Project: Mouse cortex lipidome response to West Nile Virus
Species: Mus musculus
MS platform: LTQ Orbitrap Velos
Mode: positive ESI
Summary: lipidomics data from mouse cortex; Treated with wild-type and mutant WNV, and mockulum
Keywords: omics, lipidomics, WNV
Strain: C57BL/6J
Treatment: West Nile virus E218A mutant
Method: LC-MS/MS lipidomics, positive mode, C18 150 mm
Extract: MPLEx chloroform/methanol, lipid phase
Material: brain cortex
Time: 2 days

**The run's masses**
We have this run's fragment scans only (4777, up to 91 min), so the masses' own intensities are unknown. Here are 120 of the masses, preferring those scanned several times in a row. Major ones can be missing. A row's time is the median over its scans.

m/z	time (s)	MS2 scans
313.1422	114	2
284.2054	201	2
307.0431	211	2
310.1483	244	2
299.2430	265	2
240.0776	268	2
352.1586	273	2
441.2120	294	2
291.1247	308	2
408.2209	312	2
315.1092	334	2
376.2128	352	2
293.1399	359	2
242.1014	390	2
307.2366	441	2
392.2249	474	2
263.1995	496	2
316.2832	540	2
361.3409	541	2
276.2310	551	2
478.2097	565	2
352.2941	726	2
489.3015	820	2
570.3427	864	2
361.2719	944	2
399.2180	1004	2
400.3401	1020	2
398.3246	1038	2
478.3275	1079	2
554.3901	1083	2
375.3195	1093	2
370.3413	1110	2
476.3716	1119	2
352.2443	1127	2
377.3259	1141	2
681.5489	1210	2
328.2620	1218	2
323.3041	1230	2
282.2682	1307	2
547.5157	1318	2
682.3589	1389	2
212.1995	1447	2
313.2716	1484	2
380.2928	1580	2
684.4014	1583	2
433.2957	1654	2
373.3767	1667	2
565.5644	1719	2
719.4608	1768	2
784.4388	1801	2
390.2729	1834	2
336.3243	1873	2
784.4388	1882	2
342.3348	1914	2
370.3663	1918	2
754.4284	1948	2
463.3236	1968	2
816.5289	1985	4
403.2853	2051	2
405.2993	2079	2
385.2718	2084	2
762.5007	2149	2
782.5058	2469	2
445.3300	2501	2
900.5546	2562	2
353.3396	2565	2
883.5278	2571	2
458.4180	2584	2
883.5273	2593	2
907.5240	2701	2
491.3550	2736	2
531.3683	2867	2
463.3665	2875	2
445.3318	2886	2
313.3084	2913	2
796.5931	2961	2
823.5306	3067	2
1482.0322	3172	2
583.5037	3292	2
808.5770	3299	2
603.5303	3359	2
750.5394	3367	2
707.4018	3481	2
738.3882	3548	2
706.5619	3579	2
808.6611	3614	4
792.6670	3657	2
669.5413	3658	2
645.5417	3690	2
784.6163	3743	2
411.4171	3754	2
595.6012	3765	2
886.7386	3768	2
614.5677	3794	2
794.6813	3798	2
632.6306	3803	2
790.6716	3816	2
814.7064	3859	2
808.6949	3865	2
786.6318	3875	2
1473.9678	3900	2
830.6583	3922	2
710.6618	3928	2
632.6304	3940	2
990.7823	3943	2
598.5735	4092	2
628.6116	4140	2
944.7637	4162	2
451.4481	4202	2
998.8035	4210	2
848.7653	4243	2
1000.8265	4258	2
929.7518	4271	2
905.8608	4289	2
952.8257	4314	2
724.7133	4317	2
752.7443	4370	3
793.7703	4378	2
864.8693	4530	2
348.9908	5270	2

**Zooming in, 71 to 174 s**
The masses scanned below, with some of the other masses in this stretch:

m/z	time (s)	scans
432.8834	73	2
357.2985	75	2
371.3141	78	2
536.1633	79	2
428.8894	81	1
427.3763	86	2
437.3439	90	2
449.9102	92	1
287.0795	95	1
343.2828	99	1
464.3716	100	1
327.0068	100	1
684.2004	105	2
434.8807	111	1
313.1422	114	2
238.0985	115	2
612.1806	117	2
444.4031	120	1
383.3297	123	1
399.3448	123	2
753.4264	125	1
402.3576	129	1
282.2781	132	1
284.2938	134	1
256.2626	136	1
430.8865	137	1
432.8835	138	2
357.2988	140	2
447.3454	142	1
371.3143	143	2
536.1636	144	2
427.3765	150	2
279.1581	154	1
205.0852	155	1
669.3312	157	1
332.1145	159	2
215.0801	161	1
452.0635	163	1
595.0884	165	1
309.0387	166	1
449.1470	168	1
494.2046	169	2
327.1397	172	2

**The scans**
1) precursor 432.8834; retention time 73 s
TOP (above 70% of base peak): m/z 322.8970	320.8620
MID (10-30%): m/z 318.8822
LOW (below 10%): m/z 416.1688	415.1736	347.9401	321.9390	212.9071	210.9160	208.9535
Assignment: Likely inorganic or metal-containing ion. This scan alone may not settle the call. Confidence 0.78.

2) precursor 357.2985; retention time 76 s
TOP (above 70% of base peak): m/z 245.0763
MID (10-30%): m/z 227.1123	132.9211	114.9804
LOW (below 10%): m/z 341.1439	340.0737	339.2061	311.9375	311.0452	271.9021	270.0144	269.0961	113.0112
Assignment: The ion is C21H41O4+. This scan alone may not settle the call. Some main peaks are unassigned, so the spectrum may be mixed.

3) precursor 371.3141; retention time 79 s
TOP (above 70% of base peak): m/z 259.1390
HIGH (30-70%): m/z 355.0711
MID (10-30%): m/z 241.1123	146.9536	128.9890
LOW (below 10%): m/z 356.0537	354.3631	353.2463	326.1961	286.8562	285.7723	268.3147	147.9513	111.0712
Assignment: The ion is C22H43O4+. This scan alone may not settle the call. Some main peaks are unassigned, so the spectrum may be mixed.

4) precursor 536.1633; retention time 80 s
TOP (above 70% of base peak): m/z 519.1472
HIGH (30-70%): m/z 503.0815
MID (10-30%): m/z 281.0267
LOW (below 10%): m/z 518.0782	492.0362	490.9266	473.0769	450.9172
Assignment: Likely siloxane background ion. This scan alone may not settle the call. Confidence 0.93.

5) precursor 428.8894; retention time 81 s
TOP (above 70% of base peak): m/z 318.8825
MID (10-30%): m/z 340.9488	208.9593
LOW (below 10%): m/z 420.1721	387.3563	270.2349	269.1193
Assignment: Likely inorganic or metal-containing ion. Confidence 0.80.

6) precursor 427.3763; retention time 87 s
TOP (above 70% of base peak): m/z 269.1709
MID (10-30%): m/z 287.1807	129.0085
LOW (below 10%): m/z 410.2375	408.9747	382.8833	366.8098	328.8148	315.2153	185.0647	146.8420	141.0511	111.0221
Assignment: The ion is C26H51O4+. This scan alone may not settle the call. Some main peaks are unassigned, so the spectrum may be mixed.

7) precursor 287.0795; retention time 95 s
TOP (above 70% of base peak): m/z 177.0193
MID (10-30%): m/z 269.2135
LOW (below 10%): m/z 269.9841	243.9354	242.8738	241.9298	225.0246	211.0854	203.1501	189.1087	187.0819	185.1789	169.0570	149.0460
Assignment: Formula candidates: C10H15N4O4S+ 0.20.

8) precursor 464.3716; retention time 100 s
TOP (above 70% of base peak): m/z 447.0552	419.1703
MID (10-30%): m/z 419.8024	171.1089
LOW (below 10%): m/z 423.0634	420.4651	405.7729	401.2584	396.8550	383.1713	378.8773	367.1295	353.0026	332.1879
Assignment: The ion is C28H50NO4+. This scan alone may not settle the call. Some main peaks are unassigned, so the spectrum may be mixed.

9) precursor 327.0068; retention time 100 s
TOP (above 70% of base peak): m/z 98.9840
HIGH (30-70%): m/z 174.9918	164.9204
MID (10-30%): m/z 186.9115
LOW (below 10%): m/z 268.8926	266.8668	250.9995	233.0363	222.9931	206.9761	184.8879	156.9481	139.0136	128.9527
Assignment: Tentative composition C9H19Cl3O4P+.

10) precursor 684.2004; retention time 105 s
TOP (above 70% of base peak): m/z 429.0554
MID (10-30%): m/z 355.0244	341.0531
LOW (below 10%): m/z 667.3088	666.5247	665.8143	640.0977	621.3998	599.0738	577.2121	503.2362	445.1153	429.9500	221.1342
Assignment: Likely siloxane background ion. This scan alone may not settle the call. Confidence 0.93.

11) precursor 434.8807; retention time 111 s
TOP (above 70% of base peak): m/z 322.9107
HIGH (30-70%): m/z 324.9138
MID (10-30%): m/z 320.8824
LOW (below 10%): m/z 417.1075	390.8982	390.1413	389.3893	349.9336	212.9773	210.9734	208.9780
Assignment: Likely inorganic or metal-containing ion. This scan alone may not settle the call. Confidence 0.78.

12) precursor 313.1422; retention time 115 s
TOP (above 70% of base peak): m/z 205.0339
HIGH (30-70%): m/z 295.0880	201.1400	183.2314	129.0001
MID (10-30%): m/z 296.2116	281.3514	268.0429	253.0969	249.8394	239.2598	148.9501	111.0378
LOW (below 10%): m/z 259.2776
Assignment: Tentative composition C19H21O4+. This scan alone may not settle the call. Some main peaks are unassigned, so the spectrum may be mixed.

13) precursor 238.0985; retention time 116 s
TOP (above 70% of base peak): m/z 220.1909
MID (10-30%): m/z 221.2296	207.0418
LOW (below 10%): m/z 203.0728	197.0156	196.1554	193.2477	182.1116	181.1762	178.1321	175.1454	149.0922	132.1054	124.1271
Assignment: The ion is C13H17ClNO+. This scan alone may not settle the call. Some main peaks are unassigned, so the spectrum may be mixed.

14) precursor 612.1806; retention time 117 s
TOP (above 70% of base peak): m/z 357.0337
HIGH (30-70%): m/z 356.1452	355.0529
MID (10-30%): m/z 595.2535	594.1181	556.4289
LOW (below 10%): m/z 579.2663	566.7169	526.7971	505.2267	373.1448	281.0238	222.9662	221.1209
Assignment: Likely siloxane background ion. This scan alone may not settle the call. Confidence 0.89.

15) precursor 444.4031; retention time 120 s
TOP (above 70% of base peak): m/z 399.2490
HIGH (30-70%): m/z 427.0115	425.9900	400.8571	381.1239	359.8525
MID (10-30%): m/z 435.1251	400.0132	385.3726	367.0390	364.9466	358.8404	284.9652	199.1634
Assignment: Tentative composition C26H54NO4+. This scan alone may not settle the call. Some main peaks are unassigned, so the spectrum may be mixed.

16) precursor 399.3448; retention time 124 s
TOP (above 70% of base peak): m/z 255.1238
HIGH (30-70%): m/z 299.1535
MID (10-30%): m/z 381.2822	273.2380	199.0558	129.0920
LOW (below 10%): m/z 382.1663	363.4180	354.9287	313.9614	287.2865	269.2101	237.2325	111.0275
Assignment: The ion is C24H47O4+. This scan alone may not settle the call. Some main peaks are unassigned, so the spectrum may be mixed.

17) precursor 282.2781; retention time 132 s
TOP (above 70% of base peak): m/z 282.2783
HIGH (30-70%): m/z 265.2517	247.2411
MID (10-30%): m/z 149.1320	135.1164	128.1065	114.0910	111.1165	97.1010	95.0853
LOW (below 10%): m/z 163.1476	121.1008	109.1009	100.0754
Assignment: Tentatively the lipid FA 18:1 amide (C18H35NO, [M+H]+). Confidence 0.50.
Peak assignments: 95.0853: C7H11+ (loss of C11H25NO) | 97.1010: C7H13+ (loss of C11H23NO) | 100.0754: C5H10NO+ (loss of C13H26) | 109.1009: C8H13+ (loss of C10H23NO) | 111.1165: C8H15+ (loss of C10H21NO) | 114.0910: C6H12NO+ (loss of C12H24) | 121.1008: C9H13+ | 128.1065: C7H14NO+ (loss of C11H22) | 135.1164: C10H15+ | 149.1320: C11H17+ | 247.2411: C18H31+ (loss of H2O + NH3) | 265.2517: C18H33O+ (loss of NH3) | 282.2783: C18H36NO+ precursor

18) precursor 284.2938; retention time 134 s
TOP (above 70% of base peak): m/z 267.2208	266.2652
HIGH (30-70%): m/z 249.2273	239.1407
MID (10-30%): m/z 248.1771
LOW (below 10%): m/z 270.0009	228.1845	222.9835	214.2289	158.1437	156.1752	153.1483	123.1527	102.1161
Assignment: Tentative composition C18H38NO+.

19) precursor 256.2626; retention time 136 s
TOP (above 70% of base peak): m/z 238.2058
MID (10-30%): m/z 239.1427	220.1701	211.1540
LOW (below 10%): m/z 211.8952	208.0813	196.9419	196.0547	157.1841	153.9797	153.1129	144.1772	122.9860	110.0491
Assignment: Tentative composition C16H34NO+. This scan alone may not settle the call. Some main peaks are unassigned, so the spectrum may be mixed.

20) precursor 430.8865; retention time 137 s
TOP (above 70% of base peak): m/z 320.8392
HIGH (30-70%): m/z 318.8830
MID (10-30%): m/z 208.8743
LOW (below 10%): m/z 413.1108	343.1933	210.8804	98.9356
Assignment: Likely inorganic or metal-containing ion. Confidence 0.80.

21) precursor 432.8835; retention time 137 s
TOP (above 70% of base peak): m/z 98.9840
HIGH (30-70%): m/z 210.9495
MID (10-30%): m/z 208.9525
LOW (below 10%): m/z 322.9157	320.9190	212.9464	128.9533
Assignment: Likely inorganic or metal-containing ion. Confidence 0.80.

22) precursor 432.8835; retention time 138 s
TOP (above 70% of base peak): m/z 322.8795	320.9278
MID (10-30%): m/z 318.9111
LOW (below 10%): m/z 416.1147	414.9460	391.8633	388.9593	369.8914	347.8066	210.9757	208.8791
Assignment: Likely inorganic or metal-containing ion. This scan alone may not settle the call. Confidence 0.78.

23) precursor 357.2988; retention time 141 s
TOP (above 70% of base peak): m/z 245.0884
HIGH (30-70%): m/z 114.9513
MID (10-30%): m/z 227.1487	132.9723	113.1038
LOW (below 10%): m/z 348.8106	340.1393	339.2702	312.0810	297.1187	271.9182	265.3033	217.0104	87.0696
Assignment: The ion is C21H41O4+. This scan alone may not settle the call. Some main peaks are unassigned, so the spectrum may be mixed.

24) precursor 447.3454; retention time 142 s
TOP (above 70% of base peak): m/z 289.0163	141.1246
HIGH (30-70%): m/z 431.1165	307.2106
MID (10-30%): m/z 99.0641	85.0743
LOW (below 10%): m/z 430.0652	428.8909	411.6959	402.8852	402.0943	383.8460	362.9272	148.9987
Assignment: Tentative composition C28H47O4+. This scan alone may not settle the call. Some main peaks are unassigned, so the spectrum may be mixed.

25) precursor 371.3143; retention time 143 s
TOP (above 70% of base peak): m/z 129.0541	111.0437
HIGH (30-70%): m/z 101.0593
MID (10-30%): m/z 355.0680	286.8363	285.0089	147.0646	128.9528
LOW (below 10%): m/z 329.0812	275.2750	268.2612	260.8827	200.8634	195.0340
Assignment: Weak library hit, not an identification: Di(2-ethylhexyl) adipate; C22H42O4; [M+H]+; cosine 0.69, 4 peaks. Low-mass fragments fit 129.0541 C6H9O3+, 111.0437 C6H7O2+, 101.0593 C5H9O2+.

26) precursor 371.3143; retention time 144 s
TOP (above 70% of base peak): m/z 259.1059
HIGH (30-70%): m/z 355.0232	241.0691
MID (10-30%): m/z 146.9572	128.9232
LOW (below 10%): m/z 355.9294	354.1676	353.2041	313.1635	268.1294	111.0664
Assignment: Tentative composition C22H43O4+. This scan alone may not settle the call. Some main peaks are unassigned, so the spectrum may be mixed.

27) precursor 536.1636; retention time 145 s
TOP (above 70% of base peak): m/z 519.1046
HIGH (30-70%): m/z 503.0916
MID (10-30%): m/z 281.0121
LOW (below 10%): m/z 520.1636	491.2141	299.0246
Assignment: Likely siloxane background ion. This scan alone may not settle the call. Confidence 0.93.

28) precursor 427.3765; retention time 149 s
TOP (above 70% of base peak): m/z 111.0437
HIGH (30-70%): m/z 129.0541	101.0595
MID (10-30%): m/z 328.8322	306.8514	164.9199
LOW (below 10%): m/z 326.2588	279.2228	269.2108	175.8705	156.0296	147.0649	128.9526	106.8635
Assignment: Likely formula C26H50O4 ([M+H]+, ion C26H51O4+). Confidence 0.97.
Ranked candidates for C26H50O4 [M+H]+: 21% bis(8-methylnonyl) hexanedioate, CC(C)CCCCCCCOC(=O)CCCCC(=O)OCCCCCCCC(C)C | 8% didecyl hexanedioate, CCCCCCCCCCOC(=O)CCCCC(=O)OCCCCCCCCCC | 3% bis(5-methyl-2-propan-2-ylhexyl) hexanedioate, CC(C)CCC(COC(=O)CCCCC(=O)OCC(CCC(C)C)C(C)C)C(C)C | 68% other
Peak assignments: 101.0595: C5H9O2+ | 111.0437: C6H7O2+ | 129.0541: C6H9O3+ | 147.0649: C6H11O4+

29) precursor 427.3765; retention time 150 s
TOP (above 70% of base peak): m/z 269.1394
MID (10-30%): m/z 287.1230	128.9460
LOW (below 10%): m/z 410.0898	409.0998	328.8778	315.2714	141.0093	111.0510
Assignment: The ion is C26H51O4+. This scan alone may not settle the call. Some main peaks are unassigned, so the spectrum may be mixed.

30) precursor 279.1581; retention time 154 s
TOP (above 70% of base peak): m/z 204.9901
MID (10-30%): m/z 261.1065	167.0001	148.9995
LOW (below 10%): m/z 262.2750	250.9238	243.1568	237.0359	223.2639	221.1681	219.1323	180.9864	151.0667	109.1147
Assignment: Tentative composition C16H23O4+. This scan alone may not settle the call. Some main peaks are unassigned, so the spectrum may be mixed.

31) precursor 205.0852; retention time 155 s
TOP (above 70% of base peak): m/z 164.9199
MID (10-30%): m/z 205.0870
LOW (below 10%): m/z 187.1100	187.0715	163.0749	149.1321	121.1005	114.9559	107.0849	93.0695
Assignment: Tentative composition C12H13O3+. The call may need more than this one scan. Some main peaks are unassigned, so the spectrum may be mixed.

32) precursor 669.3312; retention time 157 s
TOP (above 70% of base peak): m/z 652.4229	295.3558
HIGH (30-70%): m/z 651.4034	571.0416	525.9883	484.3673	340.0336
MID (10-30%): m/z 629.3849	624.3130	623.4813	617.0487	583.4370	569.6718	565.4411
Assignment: Mass differences fit CH3NO to 624.3130.

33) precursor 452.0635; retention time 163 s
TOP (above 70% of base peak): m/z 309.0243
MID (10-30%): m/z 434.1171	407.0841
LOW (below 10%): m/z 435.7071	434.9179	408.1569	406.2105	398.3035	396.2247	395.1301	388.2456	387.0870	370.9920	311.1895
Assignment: Formula candidates: C19H18NO10S+ 0.13.

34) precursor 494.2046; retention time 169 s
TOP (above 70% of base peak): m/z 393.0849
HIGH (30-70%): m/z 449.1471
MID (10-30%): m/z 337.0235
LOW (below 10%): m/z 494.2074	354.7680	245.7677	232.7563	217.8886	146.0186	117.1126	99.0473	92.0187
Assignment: Formula candidates: C30H28N3O4+ 0.38. Mass differences fit C2H7N to 449.1471.

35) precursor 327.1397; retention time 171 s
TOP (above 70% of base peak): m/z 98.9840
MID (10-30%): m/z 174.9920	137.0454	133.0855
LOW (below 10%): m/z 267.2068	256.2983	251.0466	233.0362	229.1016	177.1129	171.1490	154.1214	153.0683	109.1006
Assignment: Low-mass fragments fit 137.0454 C5H5N4O+, 133.0855 C6H13O3+.

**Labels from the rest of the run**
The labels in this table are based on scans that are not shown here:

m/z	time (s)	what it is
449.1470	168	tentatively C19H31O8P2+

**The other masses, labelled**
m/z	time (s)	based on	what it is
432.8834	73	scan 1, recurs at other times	probably an inorganic or metal-containing ion (perhaps background, or a peak's tail)
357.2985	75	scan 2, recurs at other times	probably C21H41O4+ (the spectrum may be mixed) (perhaps background, or a peak's tail)
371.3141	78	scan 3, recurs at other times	probably C22H43O4+ (the spectrum may be mixed) (perhaps background, or a peak's tail)
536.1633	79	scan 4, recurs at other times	probably a siloxane background ion (perhaps background, or a peak's tail)
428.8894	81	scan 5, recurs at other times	probably an inorganic or metal-containing ion (perhaps background, or a peak's tail)
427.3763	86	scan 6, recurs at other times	probably C26H51O4+ (the spectrum may be mixed) (perhaps background, or a peak's tail)
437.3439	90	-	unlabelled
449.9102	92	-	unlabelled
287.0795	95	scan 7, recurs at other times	unlabelled (perhaps background, or a peak's tail)
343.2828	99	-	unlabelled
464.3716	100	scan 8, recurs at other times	probably C28H50NO4+ (the spectrum may be mixed) (perhaps background, or a peak's tail)
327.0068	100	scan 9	tentatively C9H19Cl3O4P+
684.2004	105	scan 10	probably a siloxane background ion
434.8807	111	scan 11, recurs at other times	probably an inorganic or metal-containing ion (perhaps background, or a peak's tail)
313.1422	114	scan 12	tentatively C19H21O4+ (the spectrum may be mixed)
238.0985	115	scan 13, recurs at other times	probably C13H17ClNO+ (the spectrum may be mixed) (perhaps background, or a peak's tail)
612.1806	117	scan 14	probably a siloxane background ion
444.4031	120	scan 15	tentatively C26H54NO4+ (the spectrum may be mixed)
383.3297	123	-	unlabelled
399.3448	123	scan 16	probably C24H47O4+ (the spectrum may be mixed)
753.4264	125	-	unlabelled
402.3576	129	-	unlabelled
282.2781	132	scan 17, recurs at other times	tentatively FA 18:1 amide, C18H35NO [M+H]+, usually a lab contaminant (perhaps background, or a peak's tail)
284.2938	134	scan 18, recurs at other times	tentatively C18H38NO+ (perhaps background, or a peak's tail)
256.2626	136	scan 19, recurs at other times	tentatively C16H34NO+ (the spectrum may be mixed) (perhaps background, or a peak's tail)
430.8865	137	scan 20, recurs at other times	probably an inorganic or metal-containing ion (perhaps background, or a peak's tail)
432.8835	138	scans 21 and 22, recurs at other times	probably an inorganic or metal-containing ion (perhaps background, or a peak's tail)
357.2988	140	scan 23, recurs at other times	probably C21H41O4+ (the spectrum may be mixed) (perhaps background, or a peak's tail)
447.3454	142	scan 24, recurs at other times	tentatively C28H47O4+ (the spectrum may be mixed) (perhaps background, or a peak's tail)
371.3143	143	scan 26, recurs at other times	tentatively C22H43O4+ (the spectrum may be mixed) (perhaps background, or a peak's tail)
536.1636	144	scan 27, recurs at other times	probably a siloxane background ion (perhaps background, or a peak's tail)
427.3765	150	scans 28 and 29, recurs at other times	probably C26H50O4 [M+H]+ (perhaps background, or a peak's tail)
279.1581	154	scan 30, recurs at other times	tentatively C16H23O4+ (the spectrum may be mixed) (perhaps background, or a peak's tail)
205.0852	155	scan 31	tentatively C12H13O3+ (the spectrum may be mixed)
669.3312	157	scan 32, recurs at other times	unlabelled (perhaps background, or a peak's tail)
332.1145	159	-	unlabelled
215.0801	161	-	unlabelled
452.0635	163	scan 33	unlabelled
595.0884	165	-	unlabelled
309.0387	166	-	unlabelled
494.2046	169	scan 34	unlabelled
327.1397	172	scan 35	unlabelled